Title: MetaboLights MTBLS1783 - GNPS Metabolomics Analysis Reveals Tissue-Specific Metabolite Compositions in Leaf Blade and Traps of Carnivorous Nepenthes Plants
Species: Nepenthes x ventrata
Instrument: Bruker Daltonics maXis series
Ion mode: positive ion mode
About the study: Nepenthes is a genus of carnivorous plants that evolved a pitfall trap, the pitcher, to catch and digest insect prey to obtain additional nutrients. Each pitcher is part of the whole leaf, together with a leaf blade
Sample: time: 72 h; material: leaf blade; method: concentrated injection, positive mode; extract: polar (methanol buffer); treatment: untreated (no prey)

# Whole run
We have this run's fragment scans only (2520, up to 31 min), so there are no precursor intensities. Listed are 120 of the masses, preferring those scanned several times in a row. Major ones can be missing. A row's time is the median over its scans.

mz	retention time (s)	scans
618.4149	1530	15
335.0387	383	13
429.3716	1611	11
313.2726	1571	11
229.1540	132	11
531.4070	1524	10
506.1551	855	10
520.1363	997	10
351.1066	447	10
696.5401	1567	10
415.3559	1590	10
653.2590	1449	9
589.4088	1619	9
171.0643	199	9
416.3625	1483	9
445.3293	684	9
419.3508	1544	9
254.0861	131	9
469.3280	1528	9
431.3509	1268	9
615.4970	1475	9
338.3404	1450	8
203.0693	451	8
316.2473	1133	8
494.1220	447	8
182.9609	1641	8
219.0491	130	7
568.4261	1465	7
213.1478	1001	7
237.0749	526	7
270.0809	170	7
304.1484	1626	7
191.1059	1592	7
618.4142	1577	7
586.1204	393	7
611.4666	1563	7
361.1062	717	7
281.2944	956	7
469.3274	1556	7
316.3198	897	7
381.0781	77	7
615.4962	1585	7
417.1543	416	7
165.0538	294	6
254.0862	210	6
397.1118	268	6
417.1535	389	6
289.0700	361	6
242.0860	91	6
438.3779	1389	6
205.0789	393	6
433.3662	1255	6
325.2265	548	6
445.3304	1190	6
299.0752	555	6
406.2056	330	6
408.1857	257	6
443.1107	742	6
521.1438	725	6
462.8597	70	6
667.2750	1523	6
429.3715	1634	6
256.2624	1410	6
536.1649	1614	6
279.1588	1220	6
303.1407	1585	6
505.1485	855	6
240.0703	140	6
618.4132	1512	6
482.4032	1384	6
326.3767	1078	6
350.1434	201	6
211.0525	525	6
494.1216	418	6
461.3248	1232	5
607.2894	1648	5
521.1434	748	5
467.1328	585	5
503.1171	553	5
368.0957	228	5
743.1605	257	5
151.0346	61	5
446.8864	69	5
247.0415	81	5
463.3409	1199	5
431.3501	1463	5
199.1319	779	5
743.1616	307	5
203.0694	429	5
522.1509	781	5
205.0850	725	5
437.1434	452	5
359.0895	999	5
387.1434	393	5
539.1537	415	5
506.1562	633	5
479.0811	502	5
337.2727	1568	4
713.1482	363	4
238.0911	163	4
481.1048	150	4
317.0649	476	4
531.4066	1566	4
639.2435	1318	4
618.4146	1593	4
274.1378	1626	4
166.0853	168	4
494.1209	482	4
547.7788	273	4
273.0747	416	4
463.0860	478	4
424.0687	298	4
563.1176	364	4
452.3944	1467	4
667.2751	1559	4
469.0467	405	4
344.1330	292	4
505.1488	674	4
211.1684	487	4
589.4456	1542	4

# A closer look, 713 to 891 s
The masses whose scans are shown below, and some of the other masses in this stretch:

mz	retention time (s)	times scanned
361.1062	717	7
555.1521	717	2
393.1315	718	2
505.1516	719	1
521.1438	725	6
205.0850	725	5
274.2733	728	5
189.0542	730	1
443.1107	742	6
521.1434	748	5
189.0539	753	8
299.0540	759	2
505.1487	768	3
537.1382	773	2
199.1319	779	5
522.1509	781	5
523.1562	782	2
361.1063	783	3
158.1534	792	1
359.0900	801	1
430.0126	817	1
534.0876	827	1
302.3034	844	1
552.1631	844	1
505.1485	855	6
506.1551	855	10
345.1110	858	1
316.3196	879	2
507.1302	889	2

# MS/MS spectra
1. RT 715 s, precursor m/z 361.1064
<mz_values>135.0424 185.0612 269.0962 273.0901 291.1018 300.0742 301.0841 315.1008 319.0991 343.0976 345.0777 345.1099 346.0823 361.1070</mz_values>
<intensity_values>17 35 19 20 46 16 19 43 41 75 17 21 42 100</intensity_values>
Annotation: C22H17O5+; most likely C22H16O5 as [M+H]+. No structure assigned. (p = 0.84).
Peak formulas, by exact mass:
  361.1070: C22H17O5+ precursor
  346.0823: C21H14O5+•
  343.0976: C22H15O4+
  315.1008: C21H15O3+
  301.0841: C20H13O3+
  291.1018: C19H15O3+
  273.0901: C19H13O2+
  269.0962: C20H13O+
  135.0424: C8H7O2+
Structure candidates for C22H16O5 [M+H]+, most likely first:
  0.05 CCc1cccc2c1C(=O)OC21c2ccc(O)cc2Oc2cc(O)ccc21
  0.05 Cc1c(O)ccc2c1Oc1c(ccc(O)c1C)C21OC(=O)c2ccccc21
  0.04 Cc1cc(O)c2c(c1)CC=C(C1=CC(=O)c3cc(C)cc(O)c3C1=O)C2=O
  0.86 other

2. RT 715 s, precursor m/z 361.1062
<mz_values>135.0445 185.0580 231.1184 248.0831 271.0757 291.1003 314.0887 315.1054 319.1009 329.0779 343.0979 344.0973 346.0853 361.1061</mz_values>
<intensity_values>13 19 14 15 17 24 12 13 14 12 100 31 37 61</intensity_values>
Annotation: Composition C22H17O5+; not identified further. (p = 0.93).
Peak formulas, by exact mass:
  361.1061: C22H17O5+ precursor
  346.0853: C21H14O5+•
  343.0979: C22H15O4+
  329.0779: C21H13O4+
  291.1003: C19H15O3+
  271.0757: C19H11O2+
  248.0831: C17H12O2+•
  185.0580: C12H9O2+
  135.0445: C8H7O2+

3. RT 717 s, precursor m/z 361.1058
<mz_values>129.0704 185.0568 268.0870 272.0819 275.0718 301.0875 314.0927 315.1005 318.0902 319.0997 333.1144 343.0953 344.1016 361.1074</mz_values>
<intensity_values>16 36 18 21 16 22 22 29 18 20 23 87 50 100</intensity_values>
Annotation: C22H17O5+; most likely C22H16O5 as [M+H]+. No structure assigned. (p = 0.92).
Peak formulas, by exact mass:
  361.1074: C22H17O5+ precursor
  344.1016: C22H16O4+•
  343.0953: C22H15O4+
  318.0902: C20H14O4+•
  315.1005: C21H15O3+
  314.0927: C21H14O3+•
  301.0875: C20H13O3+
  272.0819: C19H12O2+•
  268.0870: C20H12O+•
  129.0704: C10H9+

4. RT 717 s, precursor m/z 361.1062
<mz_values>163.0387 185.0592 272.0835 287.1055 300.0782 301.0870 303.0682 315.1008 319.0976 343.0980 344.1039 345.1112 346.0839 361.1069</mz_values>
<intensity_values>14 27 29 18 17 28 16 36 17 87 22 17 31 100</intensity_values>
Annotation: Composition C22H17O5+; not identified further. (p = 0.98).
Peak formulas, by exact mass:
  361.1069: C22H17O5+ precursor
  346.0839: C21H14O5+•
  343.0980: C22H15O4+
  319.0976: C20H15O4+
  315.1008: C21H15O3+
  301.0870: C20H13O3+
  300.0782: C20H12O3+•
  287.1055: C20H15O2+
  272.0835: C19H12O2+•
  185.0592: C12H9O2+
  163.0387: C9H7O3+
Structure candidates for C22H16O5 [M+H]+, most likely first:
  0.06 Cc1cc(O)c2c(c1)CC=C(C1=CC(=O)c3cc(C)cc(O)c3C1=O)C2=O
  0.04 Cc1cc(O)c2c(c1)C(=O)C(c1c(C)cc3cccc(O)c3c1O)=CC2=O (in silico)
  0.90 other

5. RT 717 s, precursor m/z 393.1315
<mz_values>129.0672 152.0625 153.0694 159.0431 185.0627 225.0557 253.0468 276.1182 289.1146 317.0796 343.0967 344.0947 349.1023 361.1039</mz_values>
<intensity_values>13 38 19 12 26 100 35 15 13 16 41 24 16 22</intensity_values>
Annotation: Tentative composition C23H21O6+. (p = 0.61).
Peak formulas, by exact mass:
  361.1039: C22H17O5+
  343.0967: C22H15O4+
  317.0796: C20H13O4+
  253.0468: C15H9O4+
  225.0557: C14H9O3+
  159.0431: C10H7O2+
  153.0694: C12H9+
  152.0625: C12H8+•

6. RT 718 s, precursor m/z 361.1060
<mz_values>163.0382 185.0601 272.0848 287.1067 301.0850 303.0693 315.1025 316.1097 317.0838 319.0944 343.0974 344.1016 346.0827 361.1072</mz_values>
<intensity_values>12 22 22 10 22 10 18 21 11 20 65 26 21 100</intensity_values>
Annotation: C22H17O5+; most likely C22H16O5 as [M+H]+. No structure assigned. (p = 0.92).
Peak formulas, by exact mass:
  361.1072: C22H17O5+ precursor
  346.0827: C21H14O5+•
  343.0974: C22H15O4+
  319.0944: C20H15O4+
  316.1097: C21H16O3+•
  315.1025: C21H15O3+
  301.0850: C20H13O3+
  287.1067: C20H15O2+
  185.0601: C12H9O2+
  163.0382: C9H7O3+

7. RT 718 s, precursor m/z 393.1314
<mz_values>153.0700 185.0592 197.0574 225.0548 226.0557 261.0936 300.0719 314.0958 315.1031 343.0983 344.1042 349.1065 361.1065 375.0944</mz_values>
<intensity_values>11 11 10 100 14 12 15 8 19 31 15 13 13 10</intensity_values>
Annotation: Tentative composition C23H21O6+. (p = 0.84).
Peak formulas, by exact mass:
  361.1065: C22H17O5+
  349.1065: C21H17O5+
  315.1031: C21H15O3+
  225.0548: C14H9O3+
  185.0592: C12H9O2+
  153.0700: C12H9+
Structure candidates for C23H20O6 [M+H]+, most likely first:
  0.18 C=C1C(=O)Oc2ccc3ccc(O)cc3c2C1c1cc(OC)c(OC)c(OC)c1
  0.82 other

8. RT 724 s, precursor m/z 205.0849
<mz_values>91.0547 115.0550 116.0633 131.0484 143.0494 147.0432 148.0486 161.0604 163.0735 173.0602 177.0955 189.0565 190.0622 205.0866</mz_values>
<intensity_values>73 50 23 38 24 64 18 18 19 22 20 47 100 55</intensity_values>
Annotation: Composition C12H13O3+; not identified further. (p = 1.00).
Peak formulas, by exact mass:
  205.0866: C12H13O3+ precursor
  190.0622: C11H10O3+•
  173.0602: C11H9O2+
  161.0604: C10H9O2+
  147.0432: C9H7O2+
  143.0494: C10H7O+
  131.0484: C9H7O+
  115.0550: C9H7+
  91.0547: C7H7+

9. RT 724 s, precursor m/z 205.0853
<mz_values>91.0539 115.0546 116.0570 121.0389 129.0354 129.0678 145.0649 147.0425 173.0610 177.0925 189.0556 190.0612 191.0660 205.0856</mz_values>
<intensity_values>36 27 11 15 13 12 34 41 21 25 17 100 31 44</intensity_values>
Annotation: Composition C12H13O3+; not identified further. This scan alone may not settle the call. (p = 0.93).
Peak formulas, by exact mass:
  205.0856: C12H13O3+ precursor
  190.0612: C11H10O3+•
  147.0425: C9H7O2+
  145.0649: C10H9O+
  115.0546: C9H7+
  91.0539: C7H7+

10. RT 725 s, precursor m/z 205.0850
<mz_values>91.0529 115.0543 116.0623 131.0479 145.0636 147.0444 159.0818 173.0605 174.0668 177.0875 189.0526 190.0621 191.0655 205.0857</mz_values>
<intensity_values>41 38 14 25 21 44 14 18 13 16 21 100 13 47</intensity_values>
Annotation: Composition C12H13O3+; not identified further. (p = 1.00).
Peak formulas, by exact mass:
  205.0857: C12H13O3+ precursor
  190.0621: C11H10O3+•
  174.0668: C11H10O2+•
  173.0605: C11H9O2+
  147.0444: C9H7O2+
  145.0636: C10H9O+
  131.0479: C9H7O+
  116.0623: C9H8+•
  115.0543: C9H7+
  91.0529: C7H7+

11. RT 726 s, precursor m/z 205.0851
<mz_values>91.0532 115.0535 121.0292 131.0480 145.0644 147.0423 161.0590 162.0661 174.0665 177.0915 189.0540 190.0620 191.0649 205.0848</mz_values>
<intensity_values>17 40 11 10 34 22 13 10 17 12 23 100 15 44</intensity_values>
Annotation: Composition C12H13O3+; not identified further. (p = 1.00).
Peak formulas, by exact mass:
  205.0848: C12H13O3+ precursor
  190.0620: C11H10O3+•
  189.0540: C11H9O3+
  177.0915: C11H13O2+
  174.0665: C11H10O2+•
  161.0590: C10H9O2+
  145.0644: C10H9O+
  131.0480: C9H7O+
  121.0292: C7H5O2+
  115.0535: C9H7+
  91.0532: C7H7+

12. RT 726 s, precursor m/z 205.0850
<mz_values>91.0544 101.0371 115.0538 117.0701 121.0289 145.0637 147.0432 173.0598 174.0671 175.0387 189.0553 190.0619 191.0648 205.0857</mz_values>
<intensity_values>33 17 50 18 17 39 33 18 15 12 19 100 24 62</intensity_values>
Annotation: C12H13O3+; most likely C12H12O3 as [M+H]+. No structure assigned. (p = 0.97).
Peak formulas, by exact mass:
  205.0857: C12H13O3+ precursor
  190.0619: C11H10O3+•
  189.0553: C11H9O3+
  175.0387: C10H7O3+
  174.0671: C11H10O2+•
  173.0598: C11H9O2+
  147.0432: C9H7O2+
  145.0637: C10H9O+
  121.0289: C7H5O2+
  117.0701: C9H9+
  115.0538: C9H7+
  101.0371: C8H5+
  91.0544: C7H7+
Structure candidates for C12H12O3 [M+H]+, most likely first:
  0.19 6,8-dimethoxynaphthalen-1-ol, COc1cc(OC)c2c(O)cccc2c1
  0.81 other

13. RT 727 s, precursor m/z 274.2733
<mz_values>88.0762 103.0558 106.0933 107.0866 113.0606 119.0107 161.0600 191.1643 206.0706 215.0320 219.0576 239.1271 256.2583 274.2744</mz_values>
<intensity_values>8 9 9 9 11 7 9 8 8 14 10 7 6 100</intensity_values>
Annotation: Tentative composition C16H36NO2+.

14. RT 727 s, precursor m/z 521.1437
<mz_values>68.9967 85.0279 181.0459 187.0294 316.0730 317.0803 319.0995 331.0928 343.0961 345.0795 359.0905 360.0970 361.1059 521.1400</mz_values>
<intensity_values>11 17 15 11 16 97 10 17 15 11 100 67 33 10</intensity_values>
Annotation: Losses from the precursor: C6H10O5 to 359.0905. By mass alone: 85.0279 C4H5O2+.

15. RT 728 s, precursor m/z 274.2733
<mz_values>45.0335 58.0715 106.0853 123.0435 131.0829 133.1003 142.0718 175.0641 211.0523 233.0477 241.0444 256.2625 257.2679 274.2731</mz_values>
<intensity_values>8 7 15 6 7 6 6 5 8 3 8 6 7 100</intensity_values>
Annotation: Composition C16H36NO2+; not identified further.

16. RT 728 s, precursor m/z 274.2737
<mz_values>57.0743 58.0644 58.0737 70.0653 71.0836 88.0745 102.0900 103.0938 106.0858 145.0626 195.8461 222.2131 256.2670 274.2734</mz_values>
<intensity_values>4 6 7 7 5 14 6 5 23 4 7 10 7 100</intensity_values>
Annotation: [M+H]+ of C16H35NO2; a weak lead is Lauryldiethanolamine, CCCCCCCCCCCCN(CCO)CCO or something close to it. (p = 0.63).
Peak formulas, by exact mass:
  274.2734: C16H36NO2+ precursor
  106.0858: C4H12NO2+
  102.0900: C5H12NO+
  88.0745: C4H10NO+
  70.0653: C4H8N+
  58.0644: C3H8N+
Structure candidates, most likely first:
  0.43 Lauryldiethanolamine, CCCCCCCCCCCCN(CCO)CCO as [M+H]+
  0.22 Palmitic acid, CCCCCCCCCCCCCCCC(=O)O as [M+NH4]+
  0.03 Methyl pentadecanoate, CCCCCCCCCCCCCCC(=O)OC as [M+NH4]+
  0.32 other

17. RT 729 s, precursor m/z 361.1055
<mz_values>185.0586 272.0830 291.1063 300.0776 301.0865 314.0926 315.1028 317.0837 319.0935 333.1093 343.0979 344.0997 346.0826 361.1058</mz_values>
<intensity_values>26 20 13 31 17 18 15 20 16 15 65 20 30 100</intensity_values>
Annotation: C22H17O5+; most likely C22H16O5 as [M+H]+. No structure assigned. (p = 0.88).
Peak formulas, by exact mass:
  361.1058: C22H17O5+ precursor
  346.0826: C21H14O5+•
  343.0979: C22H15O4+
  333.1093: C21H17O4+
  319.0935: C20H15O4+
  315.1028: C21H15O3+
  314.0926: C21H14O3+•
  301.0865: C20H13O3+
  300.0776: C20H12O3+•
  272.0830: C19H12O2+•
  185.0586: C12H9O2+
Structure candidates for C22H16O5 [M+H]+, most likely first:
  0.11 Cc1cc(O)c2c(c1)C(=O)C(c1c(C)cc3cccc(O)c3c1O)=CC2=O (in silico)
  0.09 Cc1cc(O)c2c(c1)CC=C(C1=CC(=O)c3cc(C)cc(O)c3C1=O)C2=O
  0.03 Cc1cc(O)c2c(c1)C(=O)C=C(c1cc3c(cc1C)C(=O)C=CC3O)C2=O (in silico)
  0.77 other

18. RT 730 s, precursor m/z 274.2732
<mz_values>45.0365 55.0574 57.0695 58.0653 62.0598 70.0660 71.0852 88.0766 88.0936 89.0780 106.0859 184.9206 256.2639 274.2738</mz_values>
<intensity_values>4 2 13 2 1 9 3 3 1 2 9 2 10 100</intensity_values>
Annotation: [M+H]+ of C16H35NO2. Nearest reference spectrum Lauryldiethanolamine, CCCCCCCCCCCCN(CCO)CCO; the fit is partial, so an isomer is as likely. The spectrum does not place double bonds or branches.
Peak formulas, by exact mass:
  274.2738: C16H36NO2+ precursor
  256.2639: C16H34NO+
  106.0859: C4H12NO2+
  88.0766: C4H10NO+
  71.0852: C5H11+
  70.0660: C4H8N+
  62.0598: C2H8NO+
  58.0653: C3H8N+
  57.0695: C4H9+

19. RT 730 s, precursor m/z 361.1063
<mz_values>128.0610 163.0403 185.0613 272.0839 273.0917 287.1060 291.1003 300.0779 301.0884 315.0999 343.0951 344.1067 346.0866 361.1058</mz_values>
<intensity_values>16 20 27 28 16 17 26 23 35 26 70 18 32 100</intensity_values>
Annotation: C22H17O5+; most likely C22H16O5 as [M+H]+. No structure assigned.

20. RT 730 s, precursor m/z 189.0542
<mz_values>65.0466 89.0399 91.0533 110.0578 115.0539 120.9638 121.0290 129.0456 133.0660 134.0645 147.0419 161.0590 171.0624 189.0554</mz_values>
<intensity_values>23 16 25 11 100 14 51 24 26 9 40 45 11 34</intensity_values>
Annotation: Composition C11H9O3+; not identified further. Possibly formed in the source. (p = 1.00).
Peak formulas, by exact mass:
  189.0554: C11H9O3+ precursor
  161.0590: C10H9O2+
  121.0290: C7H5O2+
  115.0539: C9H7+
  91.0533: C7H7+

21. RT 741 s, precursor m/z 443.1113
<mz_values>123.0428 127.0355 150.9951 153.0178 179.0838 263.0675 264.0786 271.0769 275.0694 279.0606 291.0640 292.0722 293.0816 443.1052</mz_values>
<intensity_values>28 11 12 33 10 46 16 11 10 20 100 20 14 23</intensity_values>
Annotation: Formula candidates: C21H24NaO7S+, score 0.08.

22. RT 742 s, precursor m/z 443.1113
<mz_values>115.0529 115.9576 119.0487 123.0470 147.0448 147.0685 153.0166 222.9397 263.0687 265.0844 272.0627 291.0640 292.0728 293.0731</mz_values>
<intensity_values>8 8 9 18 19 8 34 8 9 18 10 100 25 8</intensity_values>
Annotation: Formula candidates: C18H23N2O9S+, score 0.24.

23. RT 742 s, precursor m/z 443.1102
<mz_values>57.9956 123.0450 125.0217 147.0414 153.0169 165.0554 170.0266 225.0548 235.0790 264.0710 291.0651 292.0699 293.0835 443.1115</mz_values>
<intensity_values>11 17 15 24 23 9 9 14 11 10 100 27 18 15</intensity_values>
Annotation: By mass alone: 123.0450 C7H7O2+.

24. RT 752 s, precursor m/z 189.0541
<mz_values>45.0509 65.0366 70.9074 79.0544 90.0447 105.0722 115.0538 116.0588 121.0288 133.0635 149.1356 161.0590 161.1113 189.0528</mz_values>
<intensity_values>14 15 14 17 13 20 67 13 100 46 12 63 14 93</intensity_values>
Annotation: [M+H]+ of C11H8O3; a weak lead is Plumbagin, CC1=CC(=O)c2c(O)cccc2C1=O or something close to it. This scan alone may not settle the call. (p = 0.50).
Peak formulas, by exact mass:
  189.0528: C11H9O3+ precursor
  161.0590: C10H9O2+
  133.0635: C9H9O+
  121.0288: C7H5O2+
  115.0538: C9H7+
Structure candidates for C11H8O3 [M+H]+, most likely first:
  0.30 Plumbagin, CC1=CC(=O)c2c(O)cccc2C1=O
  0.06 Isoplumbagin, CC1=CC(=O)c2cccc(O)c2C1=O
  0.64 other

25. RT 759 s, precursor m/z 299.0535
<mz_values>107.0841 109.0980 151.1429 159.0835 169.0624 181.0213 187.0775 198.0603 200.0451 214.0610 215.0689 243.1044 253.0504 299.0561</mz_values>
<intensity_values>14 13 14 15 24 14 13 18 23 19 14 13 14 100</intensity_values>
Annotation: Tentative composition C16H11O6+.

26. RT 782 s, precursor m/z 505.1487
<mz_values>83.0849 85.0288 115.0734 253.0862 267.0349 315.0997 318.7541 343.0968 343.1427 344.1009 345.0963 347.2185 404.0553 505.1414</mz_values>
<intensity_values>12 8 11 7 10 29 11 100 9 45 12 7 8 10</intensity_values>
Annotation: Losses from the precursor: C6H10O5 to 343.0968. By mass alone: 85.0288 C4H5O2+, 83.0849 C6H11+.

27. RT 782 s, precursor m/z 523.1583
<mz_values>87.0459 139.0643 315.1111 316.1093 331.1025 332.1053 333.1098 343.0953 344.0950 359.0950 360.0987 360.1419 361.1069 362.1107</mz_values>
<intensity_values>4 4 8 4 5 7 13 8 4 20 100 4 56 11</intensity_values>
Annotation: Tentative composition C28H27O10+. (p = 0.68).
Peak formulas, by exact mass:
  361.1069: C22H17O5+
  360.0987: C22H16O5+•
  359.0950: C15H19O10+
  343.0953: C22H15O4+
  333.1098: C21H17O4+
  331.1025: C14H19O9+

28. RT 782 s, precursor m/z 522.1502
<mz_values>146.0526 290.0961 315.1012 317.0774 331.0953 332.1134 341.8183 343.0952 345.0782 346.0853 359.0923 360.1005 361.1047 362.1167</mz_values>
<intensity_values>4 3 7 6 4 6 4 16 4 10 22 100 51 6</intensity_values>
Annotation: Formula candidates: C29H25NNaO7+, score 0.10. Losses from the precursor: C6H10O5 to 360.1005.

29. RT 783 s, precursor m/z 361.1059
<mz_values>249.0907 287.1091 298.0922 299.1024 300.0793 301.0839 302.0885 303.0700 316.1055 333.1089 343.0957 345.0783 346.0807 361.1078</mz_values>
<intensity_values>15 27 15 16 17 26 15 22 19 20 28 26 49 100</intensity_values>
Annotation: Composition C22H17O5+; not identified further.

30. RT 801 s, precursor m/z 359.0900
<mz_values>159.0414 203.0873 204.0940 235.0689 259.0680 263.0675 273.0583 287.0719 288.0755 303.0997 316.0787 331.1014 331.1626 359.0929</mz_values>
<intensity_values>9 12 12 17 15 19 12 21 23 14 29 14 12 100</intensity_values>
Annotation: Tentative composition C22H15O5+.

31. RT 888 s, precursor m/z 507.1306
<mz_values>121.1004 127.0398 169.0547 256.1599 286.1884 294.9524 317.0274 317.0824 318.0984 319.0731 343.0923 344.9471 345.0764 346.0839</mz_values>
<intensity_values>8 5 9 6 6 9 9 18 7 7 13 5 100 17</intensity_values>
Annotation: Losses from the precursor: C6H10O5 to 345.0764. By mass alone: 121.1004 C9H13+.

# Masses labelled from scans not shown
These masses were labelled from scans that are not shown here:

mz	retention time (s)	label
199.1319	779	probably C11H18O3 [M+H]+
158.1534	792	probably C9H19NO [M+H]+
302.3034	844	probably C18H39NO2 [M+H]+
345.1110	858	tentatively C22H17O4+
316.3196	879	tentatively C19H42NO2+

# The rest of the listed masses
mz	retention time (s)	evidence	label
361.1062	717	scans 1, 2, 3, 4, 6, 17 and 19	probably C22H16O5 [M+H]+
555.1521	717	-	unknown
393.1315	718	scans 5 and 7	tentatively C23H21O6+
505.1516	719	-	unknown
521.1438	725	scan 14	unknown
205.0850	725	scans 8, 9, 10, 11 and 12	probably C12H12O3 [M+H]+
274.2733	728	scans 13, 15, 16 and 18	tentatively Lauryldiethanolamine or an isomer, C16H35NO2 [M+H]+, usually a lab contaminant
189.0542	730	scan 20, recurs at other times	C11H9O3+ (perhaps background, or a peak's tail)
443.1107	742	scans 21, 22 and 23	unknown
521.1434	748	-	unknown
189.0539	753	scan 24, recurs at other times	tentatively Plumbagin or an isomer, C11H8O3 [M+H]+ (perhaps background, or a peak's tail)
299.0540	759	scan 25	tentatively C16H11O6+
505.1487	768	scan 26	unknown
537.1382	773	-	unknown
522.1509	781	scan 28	unknown
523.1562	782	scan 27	tentatively C28H27O10+
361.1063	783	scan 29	probably C22H17O5+
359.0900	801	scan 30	tentatively C22H15O5+
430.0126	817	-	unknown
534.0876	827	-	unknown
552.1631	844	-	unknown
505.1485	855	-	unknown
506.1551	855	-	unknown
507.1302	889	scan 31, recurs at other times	unknown (perhaps background, or a peak's tail)